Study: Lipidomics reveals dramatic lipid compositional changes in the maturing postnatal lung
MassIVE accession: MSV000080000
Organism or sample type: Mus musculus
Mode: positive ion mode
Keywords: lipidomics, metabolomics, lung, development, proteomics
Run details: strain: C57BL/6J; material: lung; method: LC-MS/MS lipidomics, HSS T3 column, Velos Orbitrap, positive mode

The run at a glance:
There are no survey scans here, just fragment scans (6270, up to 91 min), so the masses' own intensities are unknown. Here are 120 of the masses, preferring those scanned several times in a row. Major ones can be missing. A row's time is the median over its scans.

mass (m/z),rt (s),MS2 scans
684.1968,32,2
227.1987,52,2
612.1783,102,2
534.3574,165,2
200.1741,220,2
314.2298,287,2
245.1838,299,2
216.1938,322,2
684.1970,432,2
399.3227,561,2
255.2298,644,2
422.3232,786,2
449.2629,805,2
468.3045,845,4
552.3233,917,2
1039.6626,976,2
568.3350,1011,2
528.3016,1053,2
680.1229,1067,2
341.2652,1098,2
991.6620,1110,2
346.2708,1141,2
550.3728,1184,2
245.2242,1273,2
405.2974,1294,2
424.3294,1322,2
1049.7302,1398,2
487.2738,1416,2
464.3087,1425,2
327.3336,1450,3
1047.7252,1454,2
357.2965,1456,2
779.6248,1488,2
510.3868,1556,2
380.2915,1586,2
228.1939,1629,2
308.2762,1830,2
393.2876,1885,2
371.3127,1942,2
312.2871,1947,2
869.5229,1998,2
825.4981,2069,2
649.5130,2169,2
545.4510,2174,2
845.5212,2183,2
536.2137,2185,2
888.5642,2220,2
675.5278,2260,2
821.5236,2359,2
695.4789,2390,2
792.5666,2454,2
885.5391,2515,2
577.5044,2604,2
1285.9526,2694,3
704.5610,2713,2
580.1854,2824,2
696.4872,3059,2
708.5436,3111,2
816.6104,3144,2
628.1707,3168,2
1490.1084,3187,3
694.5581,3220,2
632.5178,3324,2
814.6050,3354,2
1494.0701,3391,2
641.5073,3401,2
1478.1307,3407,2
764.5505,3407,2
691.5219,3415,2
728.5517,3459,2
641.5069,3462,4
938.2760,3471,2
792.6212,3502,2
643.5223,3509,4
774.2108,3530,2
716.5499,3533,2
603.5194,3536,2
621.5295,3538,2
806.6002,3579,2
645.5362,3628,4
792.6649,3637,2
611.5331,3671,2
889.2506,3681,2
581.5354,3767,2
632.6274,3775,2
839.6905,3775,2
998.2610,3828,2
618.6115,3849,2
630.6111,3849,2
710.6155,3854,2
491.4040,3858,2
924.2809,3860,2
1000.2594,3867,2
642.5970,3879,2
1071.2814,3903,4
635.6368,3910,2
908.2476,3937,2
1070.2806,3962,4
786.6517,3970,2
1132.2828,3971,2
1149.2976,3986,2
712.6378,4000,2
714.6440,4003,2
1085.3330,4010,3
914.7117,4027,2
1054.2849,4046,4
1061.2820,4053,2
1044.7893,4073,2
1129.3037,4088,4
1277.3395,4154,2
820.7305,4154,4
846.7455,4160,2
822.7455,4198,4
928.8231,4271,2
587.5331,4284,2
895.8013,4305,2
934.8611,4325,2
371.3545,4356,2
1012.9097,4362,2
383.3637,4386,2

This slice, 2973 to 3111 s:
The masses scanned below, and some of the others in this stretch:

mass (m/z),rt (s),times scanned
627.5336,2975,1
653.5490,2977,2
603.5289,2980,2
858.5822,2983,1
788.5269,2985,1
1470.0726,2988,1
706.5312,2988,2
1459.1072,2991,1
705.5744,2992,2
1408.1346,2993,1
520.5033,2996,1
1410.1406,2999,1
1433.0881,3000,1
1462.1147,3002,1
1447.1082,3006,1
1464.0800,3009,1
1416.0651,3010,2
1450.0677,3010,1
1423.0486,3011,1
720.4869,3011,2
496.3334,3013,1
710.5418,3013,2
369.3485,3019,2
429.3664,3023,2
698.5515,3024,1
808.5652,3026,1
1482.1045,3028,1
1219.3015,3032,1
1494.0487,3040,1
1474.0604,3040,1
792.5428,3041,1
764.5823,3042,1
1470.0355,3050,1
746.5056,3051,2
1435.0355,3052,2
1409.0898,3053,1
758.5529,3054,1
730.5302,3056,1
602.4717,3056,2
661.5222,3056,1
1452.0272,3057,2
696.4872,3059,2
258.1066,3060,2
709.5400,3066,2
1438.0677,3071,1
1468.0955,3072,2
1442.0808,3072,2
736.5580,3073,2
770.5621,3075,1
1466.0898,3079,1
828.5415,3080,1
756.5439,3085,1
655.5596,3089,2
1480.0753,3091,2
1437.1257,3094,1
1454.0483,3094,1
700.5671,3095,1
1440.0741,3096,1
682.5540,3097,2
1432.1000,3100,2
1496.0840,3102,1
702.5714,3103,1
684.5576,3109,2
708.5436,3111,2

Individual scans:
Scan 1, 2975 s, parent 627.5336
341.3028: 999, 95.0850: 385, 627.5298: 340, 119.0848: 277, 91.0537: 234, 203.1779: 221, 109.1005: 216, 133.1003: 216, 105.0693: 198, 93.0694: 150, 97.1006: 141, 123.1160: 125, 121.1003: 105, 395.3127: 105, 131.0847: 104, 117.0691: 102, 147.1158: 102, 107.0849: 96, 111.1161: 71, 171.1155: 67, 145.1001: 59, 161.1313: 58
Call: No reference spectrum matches. Ranked ion formulas (unconfirmed): C38H75O4S+ 0.10. Small ions: 171.1155 C13H15+, 161.1313 C12H17+, 147.1158 C11H15+, 145.1001 C11H13+, 133.1003 C10H13+, 131.0847 C10H11+, 123.1160 C9H15+, 121.1003 C9H13+, 119.0848 C9H11+, 117.0691 C9H9+, 111.1161 C8H15+, 109.1005 C8H13+, 107.0849 C8H11+, 105.0693 C8H9+, 97.1006 C7H13+, 95.0850 C7H11+, 93.0694 C7H9+, 91.0537 C7H7+.

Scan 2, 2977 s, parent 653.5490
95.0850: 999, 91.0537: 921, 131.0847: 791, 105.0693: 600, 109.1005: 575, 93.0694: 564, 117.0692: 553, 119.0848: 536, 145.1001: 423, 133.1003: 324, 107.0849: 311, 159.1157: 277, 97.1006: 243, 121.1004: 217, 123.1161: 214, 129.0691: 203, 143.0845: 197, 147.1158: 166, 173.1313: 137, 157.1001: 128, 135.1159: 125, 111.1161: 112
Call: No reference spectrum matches. Ranked ion formulas (unconfirmed): C40H77O4S+ 0.10. Small ions: 173.1313 C13H17+, 159.1157 C12H15+, 157.1001 C12H13+, 147.1158 C11H15+, 145.1001 C11H13+, 143.0845 C11H11+, 135.1159 C10H15+, 133.1003 C10H13+, 131.0847 C10H11+, 129.0691 C10H9+, 123.1161 C9H15+, 121.1004 C9H13+, 119.0848 C9H11+, 117.0692 C9H9+, 111.1161 C8H15+, 109.1005 C8H13+, 107.0849 C8H11+, 105.0693 C8H9+, 97.1006 C7H13+, 95.0850 C7H11+, 93.0694 C7H9+, 91.0537 C7H7+.

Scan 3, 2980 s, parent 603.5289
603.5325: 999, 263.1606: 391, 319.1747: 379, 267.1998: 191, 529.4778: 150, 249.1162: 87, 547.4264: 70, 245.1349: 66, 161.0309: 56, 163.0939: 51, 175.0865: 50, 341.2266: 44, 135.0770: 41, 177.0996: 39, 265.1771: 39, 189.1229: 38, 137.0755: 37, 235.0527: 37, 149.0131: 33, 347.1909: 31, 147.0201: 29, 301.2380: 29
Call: Ion formula C39H71O4+; adduct and structure open. A better scan would help confirm this.

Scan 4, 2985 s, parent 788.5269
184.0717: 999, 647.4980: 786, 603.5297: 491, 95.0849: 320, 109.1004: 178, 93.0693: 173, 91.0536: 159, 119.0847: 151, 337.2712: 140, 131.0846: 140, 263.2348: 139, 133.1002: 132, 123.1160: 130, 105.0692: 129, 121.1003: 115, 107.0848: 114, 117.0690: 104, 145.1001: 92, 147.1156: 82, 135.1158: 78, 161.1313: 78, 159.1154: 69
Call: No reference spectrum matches. No formula scored well. Small ions: 161.1313 C12H17+, 159.1154 C12H15+, 147.1156 C11H15+, 145.1001 C11H13+, 135.1158 C10H15+, 133.1002 C10H13+, 131.0846 C10H11+, 123.1160 C9H15+, 121.1003 C9H13+, 119.0847 C9H11+, 117.0690 C9H9+, 109.1004 C8H13+, 107.0848 C8H11+, 105.0692 C8H9+, 95.0849 C7H11+, 93.0693 C7H9+, 91.0536 C7H7+.

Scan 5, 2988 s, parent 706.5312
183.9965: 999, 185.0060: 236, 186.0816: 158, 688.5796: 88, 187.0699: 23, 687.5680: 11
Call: Ion formula C38H77NO8P+; adduct and structure open. A better scan would help confirm this.

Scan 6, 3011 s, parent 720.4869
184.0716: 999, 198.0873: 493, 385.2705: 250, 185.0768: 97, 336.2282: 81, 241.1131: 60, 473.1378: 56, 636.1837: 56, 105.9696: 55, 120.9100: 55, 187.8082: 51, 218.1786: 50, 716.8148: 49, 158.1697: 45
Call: Precursor ion composition C41H71NO7P+; no structure assigned.
Fragment ions: 385.2705: C25H37O3+; 336.2282: C16H35NO4P+; 198.0873: C6H17NO4P+; 184.0716: C5H15NO4P+

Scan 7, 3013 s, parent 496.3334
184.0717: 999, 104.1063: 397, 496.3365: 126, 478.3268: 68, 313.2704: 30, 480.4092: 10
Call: Lipid: LPC 16:0 (C24H50NO7P, [M+H]+).
Fragment ions: 496.3365: precursor; 478.3268: C24H49NO6P+ (loss of H2O); 184.0717: C5H15NO4P+; 104.1063: C5H14NO+

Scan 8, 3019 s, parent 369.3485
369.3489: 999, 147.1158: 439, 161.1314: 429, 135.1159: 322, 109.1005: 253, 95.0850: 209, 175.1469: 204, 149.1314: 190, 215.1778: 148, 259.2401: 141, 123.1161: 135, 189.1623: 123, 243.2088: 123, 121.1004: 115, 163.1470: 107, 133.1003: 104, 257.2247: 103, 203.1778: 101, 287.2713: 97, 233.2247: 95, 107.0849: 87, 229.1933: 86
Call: Ion formula C27H45+; adduct and structure open. (p = 1.00). Class: Steroids and steroid derivatives.
Fragment ions: 369.3489: precursor; 287.2713: C21H35+ (loss of C6H10); 259.2401: C19H31+; 257.2247: C19H29+; 243.2088: C18H27+; 233.2247: C17H29+; 229.1933: C17H25+; 215.1778: C16H23+; 203.1778: C15H23+; 189.1623: C14H21+; 175.1469: C13H19+; 163.1470: C12H19+; 161.1314: C12H17+; 149.1314: C11H17+; 147.1158: C11H15+; 135.1159: C10H15+; 133.1003: C10H13+; 123.1161: C9H15+; 121.1004: C9H13+; 109.1005: C8H13+; 107.0849: C8H11+; 95.0850: C7H11+

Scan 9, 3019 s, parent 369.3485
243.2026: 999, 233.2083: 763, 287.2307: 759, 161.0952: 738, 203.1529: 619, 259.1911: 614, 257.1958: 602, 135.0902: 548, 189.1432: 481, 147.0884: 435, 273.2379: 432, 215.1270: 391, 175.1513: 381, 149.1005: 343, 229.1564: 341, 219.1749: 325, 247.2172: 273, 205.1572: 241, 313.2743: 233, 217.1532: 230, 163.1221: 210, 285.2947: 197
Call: Ion formula C27H45+; adduct and structure open. A better scan would help confirm this. Much of the strong signal is not assigned to this ion.

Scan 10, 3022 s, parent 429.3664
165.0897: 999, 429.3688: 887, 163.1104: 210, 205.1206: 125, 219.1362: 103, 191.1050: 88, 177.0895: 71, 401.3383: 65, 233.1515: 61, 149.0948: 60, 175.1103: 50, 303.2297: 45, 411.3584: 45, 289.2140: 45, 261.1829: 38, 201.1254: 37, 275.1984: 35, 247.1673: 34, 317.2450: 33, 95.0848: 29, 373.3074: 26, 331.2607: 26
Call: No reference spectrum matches. Ranked ion formulas (unconfirmed): C27H50NaO2+ 0.14. Small ions: 163.1104 C11H15O+, 149.0948 C10H13O+.

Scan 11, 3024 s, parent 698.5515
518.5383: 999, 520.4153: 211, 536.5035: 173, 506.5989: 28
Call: Reads as inorganic or metal-containing ion. (p = 0.65)

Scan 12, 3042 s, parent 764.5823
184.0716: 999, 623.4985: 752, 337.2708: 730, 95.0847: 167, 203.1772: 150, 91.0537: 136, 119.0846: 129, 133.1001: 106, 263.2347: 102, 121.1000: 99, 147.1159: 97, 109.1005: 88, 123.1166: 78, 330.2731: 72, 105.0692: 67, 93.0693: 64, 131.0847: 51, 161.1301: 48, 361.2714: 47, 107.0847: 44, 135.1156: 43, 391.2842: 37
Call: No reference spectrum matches. No formula scored well. Small ions: 147.1159 C11H15+, 133.1001 C10H13+, 131.0847 C10H11+, 121.1000 C9H13+, 119.0846 C9H11+, 109.1005 C8H13+, 105.0692 C8H9+, 95.0847 C7H11+, 93.0693 C7H9+, 91.0537 C7H7+.

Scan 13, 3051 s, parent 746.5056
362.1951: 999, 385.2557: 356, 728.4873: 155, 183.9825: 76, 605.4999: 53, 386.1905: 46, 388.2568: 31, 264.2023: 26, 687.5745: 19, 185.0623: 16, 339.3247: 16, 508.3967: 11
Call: Ion formula probably C43H73NO7P+.

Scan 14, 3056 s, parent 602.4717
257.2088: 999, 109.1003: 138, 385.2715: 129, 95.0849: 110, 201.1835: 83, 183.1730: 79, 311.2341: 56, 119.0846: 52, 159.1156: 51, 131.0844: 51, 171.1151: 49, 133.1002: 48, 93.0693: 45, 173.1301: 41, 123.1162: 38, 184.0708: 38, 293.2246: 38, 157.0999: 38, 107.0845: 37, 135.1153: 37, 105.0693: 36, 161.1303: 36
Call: Ion formula probably C37H64NO5+.
Fragment ions: 385.2715: C25H37O3+; 311.2341: C22H31O+; 257.2088: C15H29O3+; 201.1835: C12H25O2+; 183.1730: C12H23O+; 171.1151: C13H15+; 159.1156: C12H15+; 133.1002: C10H13+; 131.0844: C10H11+; 119.0846: C9H11+; 109.1003: C8H13+; 95.0849: C7H11+; 93.0693: C7H9+

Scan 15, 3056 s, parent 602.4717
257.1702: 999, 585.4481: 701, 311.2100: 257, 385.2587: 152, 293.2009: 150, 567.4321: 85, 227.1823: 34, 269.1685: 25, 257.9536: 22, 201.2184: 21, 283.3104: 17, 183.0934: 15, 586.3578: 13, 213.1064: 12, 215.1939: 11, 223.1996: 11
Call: Ion formula C37H64NO5+; adduct and structure open. A better scan would help confirm this.

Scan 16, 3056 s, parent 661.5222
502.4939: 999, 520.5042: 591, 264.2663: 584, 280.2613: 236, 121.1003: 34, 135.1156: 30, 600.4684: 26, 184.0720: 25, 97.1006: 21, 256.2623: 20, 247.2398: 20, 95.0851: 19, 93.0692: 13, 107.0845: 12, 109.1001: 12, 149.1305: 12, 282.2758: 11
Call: Probably PE-Cer 34:1;O2, C36H73N2O6P, as [M+H]+. (p = 0.83).
Fragment ions: 520.5042: C34H66NO2+; 502.4939: C34H64NO+; 280.2613: C18H34NO+; 264.2663: C18H34N+

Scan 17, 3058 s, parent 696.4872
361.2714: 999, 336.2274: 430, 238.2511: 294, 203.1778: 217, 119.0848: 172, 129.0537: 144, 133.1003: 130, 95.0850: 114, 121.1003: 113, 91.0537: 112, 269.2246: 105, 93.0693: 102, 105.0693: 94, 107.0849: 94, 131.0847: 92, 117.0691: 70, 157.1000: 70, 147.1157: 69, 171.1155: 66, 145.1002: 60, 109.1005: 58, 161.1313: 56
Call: Ion C39H71NO7P+, likely [M+H]+ of C39H70NO7P; structure open. (p = 0.99). Class: Glycerophospholipids.
Fragment ions: 361.2714: C23H37O3+; 336.2274: C16H35NO4P+; 269.2246: C20H29+; 238.2511: C16H32N+; 203.1778: C15H23+; 171.1155: C13H15+; 161.1313: C12H17+; 157.1000: C12H13+; 147.1157: C11H15+; 145.1002: C11H13+; 133.1003: C10H13+; 131.0847: C10H11+; 129.0537: C6H9O3+; 121.1003: C9H13+; 119.0848: C9H11+; 117.0691: C9H9+; 109.1005: C8H13+; 107.0849: C8H11+; 105.0693: C8H9+; 95.0850: C7H11+; 93.0693: C7H9+; 91.0537: C7H7+

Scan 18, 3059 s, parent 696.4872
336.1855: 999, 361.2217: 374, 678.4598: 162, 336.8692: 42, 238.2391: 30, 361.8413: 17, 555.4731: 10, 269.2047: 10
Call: Ion C39H71NO7P+, likely [M+H]+ of C39H70NO7P; structure open. (p = 0.90). Class: Glycerophospholipids. A better scan would help confirm this.
Fragment ions: 361.2217: C21H31NO4+•

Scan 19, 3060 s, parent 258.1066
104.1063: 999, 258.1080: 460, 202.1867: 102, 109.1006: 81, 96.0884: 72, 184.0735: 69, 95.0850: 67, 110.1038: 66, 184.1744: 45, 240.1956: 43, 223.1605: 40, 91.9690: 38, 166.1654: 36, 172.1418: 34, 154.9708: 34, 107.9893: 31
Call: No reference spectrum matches. No formula scored well. Small ions: 104.1063 C5H14NO+.

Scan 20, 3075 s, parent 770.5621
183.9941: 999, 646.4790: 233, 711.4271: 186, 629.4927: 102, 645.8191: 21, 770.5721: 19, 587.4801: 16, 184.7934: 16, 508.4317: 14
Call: Probably PE 38:3, C43H80NO8P, as [M+H]+. (p = 0.72)

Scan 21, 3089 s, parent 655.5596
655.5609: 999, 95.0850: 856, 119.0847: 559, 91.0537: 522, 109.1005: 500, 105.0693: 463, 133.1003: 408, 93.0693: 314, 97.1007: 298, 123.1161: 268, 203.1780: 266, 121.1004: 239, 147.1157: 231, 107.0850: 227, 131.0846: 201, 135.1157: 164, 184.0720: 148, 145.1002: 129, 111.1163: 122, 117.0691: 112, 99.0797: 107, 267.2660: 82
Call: Ion C43H75O4+, likely [M+H-H2O]+ of C43H76O5; structure open. (p = 0.97). Class: Glycerolipids.
Fragment ions: 655.5609: precursor; 267.2660: C18H35O+; 203.1780: C15H23+; 147.1157: C11H15+; 145.1002: C11H13+; 135.1157: C10H15+; 133.1003: C10H13+; 131.0846: C10H11+; 123.1161: C9H15+; 121.1004: C9H13+; 119.0847: C9H11+; 117.0691: C9H9+; 111.1163: C8H15+; 109.1005: C8H13+; 107.0850: C8H11+; 105.0693: C8H9+; 99.0797: C6H11O+; 97.1007: C7H13+; 95.0850: C7H11+; 93.0693: C7H9+; 91.0537: C7H7+

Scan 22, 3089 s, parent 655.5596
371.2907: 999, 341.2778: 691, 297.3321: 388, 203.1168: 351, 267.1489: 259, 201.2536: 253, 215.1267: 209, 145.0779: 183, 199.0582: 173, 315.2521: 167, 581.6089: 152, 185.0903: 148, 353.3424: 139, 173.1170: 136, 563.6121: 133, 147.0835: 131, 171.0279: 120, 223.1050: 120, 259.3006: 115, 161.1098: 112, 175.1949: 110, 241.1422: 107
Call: Ion formula C43H75O4+; adduct and structure open. A better scan would help confirm this.

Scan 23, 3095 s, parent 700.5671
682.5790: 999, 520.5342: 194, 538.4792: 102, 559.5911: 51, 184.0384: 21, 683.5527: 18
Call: Ion formula probably C40H78NO8+. A better scan would help confirm this. Much of the strong signal is not assigned to this ion.

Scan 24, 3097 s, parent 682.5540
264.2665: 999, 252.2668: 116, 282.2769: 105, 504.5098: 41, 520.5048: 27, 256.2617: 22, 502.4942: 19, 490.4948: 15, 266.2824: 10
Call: Tentatively the lipid HexCer 34:1;O2 (C40H77NO8, [M+H-H2O]+). (p = 0.59).
Fragment ions: 504.5098: C34H66NO+; 282.2769: C18H36NO+; 264.2665: C18H34N+; 252.2668: C17H34N+

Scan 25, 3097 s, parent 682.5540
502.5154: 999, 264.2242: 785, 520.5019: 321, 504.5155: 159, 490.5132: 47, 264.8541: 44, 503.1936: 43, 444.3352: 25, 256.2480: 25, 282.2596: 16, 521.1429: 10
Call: Reads as inorganic or metal-containing ion. (p = 0.80)

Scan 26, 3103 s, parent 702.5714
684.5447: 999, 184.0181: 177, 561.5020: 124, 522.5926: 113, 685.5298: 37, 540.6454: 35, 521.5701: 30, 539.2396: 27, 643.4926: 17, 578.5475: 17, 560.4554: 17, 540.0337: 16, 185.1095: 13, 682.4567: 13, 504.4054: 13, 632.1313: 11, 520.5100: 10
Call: Ion formula probably C40H81NO6P+. A better scan would help confirm this.

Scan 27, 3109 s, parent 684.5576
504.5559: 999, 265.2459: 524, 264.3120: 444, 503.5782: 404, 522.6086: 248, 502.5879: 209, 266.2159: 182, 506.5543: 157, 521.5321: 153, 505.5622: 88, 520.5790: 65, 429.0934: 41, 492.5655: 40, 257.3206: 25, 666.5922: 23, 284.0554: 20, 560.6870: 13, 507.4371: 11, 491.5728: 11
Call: Reads as inorganic or metal-containing ion. (p = 0.65)

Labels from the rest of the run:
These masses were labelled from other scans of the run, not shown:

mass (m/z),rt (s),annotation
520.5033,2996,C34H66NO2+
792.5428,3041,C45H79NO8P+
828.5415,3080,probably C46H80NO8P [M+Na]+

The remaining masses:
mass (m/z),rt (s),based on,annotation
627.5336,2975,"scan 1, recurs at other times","unlabelled (perhaps background, or a peak's tail)"
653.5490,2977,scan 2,unlabelled
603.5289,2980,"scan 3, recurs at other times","probably C39H71O4+ (perhaps background, or a peak's tail)"
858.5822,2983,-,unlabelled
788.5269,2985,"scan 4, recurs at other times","unlabelled (perhaps background, or a peak's tail)"
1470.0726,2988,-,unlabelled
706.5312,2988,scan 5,probably C38H77NO8P+
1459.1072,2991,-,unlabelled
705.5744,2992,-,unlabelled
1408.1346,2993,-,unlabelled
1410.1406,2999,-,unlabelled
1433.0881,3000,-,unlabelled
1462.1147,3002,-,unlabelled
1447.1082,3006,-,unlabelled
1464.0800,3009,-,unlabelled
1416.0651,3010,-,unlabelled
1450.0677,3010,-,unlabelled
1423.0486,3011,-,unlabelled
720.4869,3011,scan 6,C41H71NO7P+
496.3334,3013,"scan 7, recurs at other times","LPC 16:0, C24H50NO7P [M+H]+ (perhaps background, or a peak's tail)"
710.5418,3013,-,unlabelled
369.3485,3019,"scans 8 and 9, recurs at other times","C27H45+ (perhaps background, or a peak's tail)"
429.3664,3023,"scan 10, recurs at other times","unlabelled (perhaps background, or a peak's tail)"
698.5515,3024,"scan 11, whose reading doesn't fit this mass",unlabelled
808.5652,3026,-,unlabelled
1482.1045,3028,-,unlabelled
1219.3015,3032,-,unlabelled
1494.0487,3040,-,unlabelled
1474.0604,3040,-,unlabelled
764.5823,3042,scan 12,unlabelled
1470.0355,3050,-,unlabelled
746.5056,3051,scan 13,tentatively C43H73NO7P+
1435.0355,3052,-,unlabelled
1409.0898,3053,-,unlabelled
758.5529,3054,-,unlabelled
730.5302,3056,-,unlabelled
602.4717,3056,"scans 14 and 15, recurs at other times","tentatively C37H64NO5+ (perhaps background, or a peak's tail)"
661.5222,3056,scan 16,"likely PE-Cer 34:1;O2, C36H73N2O6P [M+H]+"
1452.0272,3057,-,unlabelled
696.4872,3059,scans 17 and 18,probably C39H70NO7P [M+H]+
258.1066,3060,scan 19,unlabelled
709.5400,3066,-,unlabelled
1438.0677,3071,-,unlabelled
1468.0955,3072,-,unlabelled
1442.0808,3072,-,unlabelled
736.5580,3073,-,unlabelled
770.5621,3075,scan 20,"likely PE 38:3, C43H80NO8P [M+H]+"
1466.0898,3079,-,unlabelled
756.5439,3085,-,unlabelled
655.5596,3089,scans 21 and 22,probably C43H76O5 [M+H-H2O]+
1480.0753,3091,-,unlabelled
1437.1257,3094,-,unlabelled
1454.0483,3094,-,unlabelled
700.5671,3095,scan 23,tentatively C40H78NO8+ (the spectrum may be mixed)
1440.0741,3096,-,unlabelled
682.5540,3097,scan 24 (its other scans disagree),"tentatively HexCer 34:1;O2, C40H77NO8 [M+H-H2O]+"
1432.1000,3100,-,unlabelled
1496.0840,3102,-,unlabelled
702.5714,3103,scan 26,tentatively C40H81NO6P+
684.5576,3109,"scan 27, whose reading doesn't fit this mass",unlabelled
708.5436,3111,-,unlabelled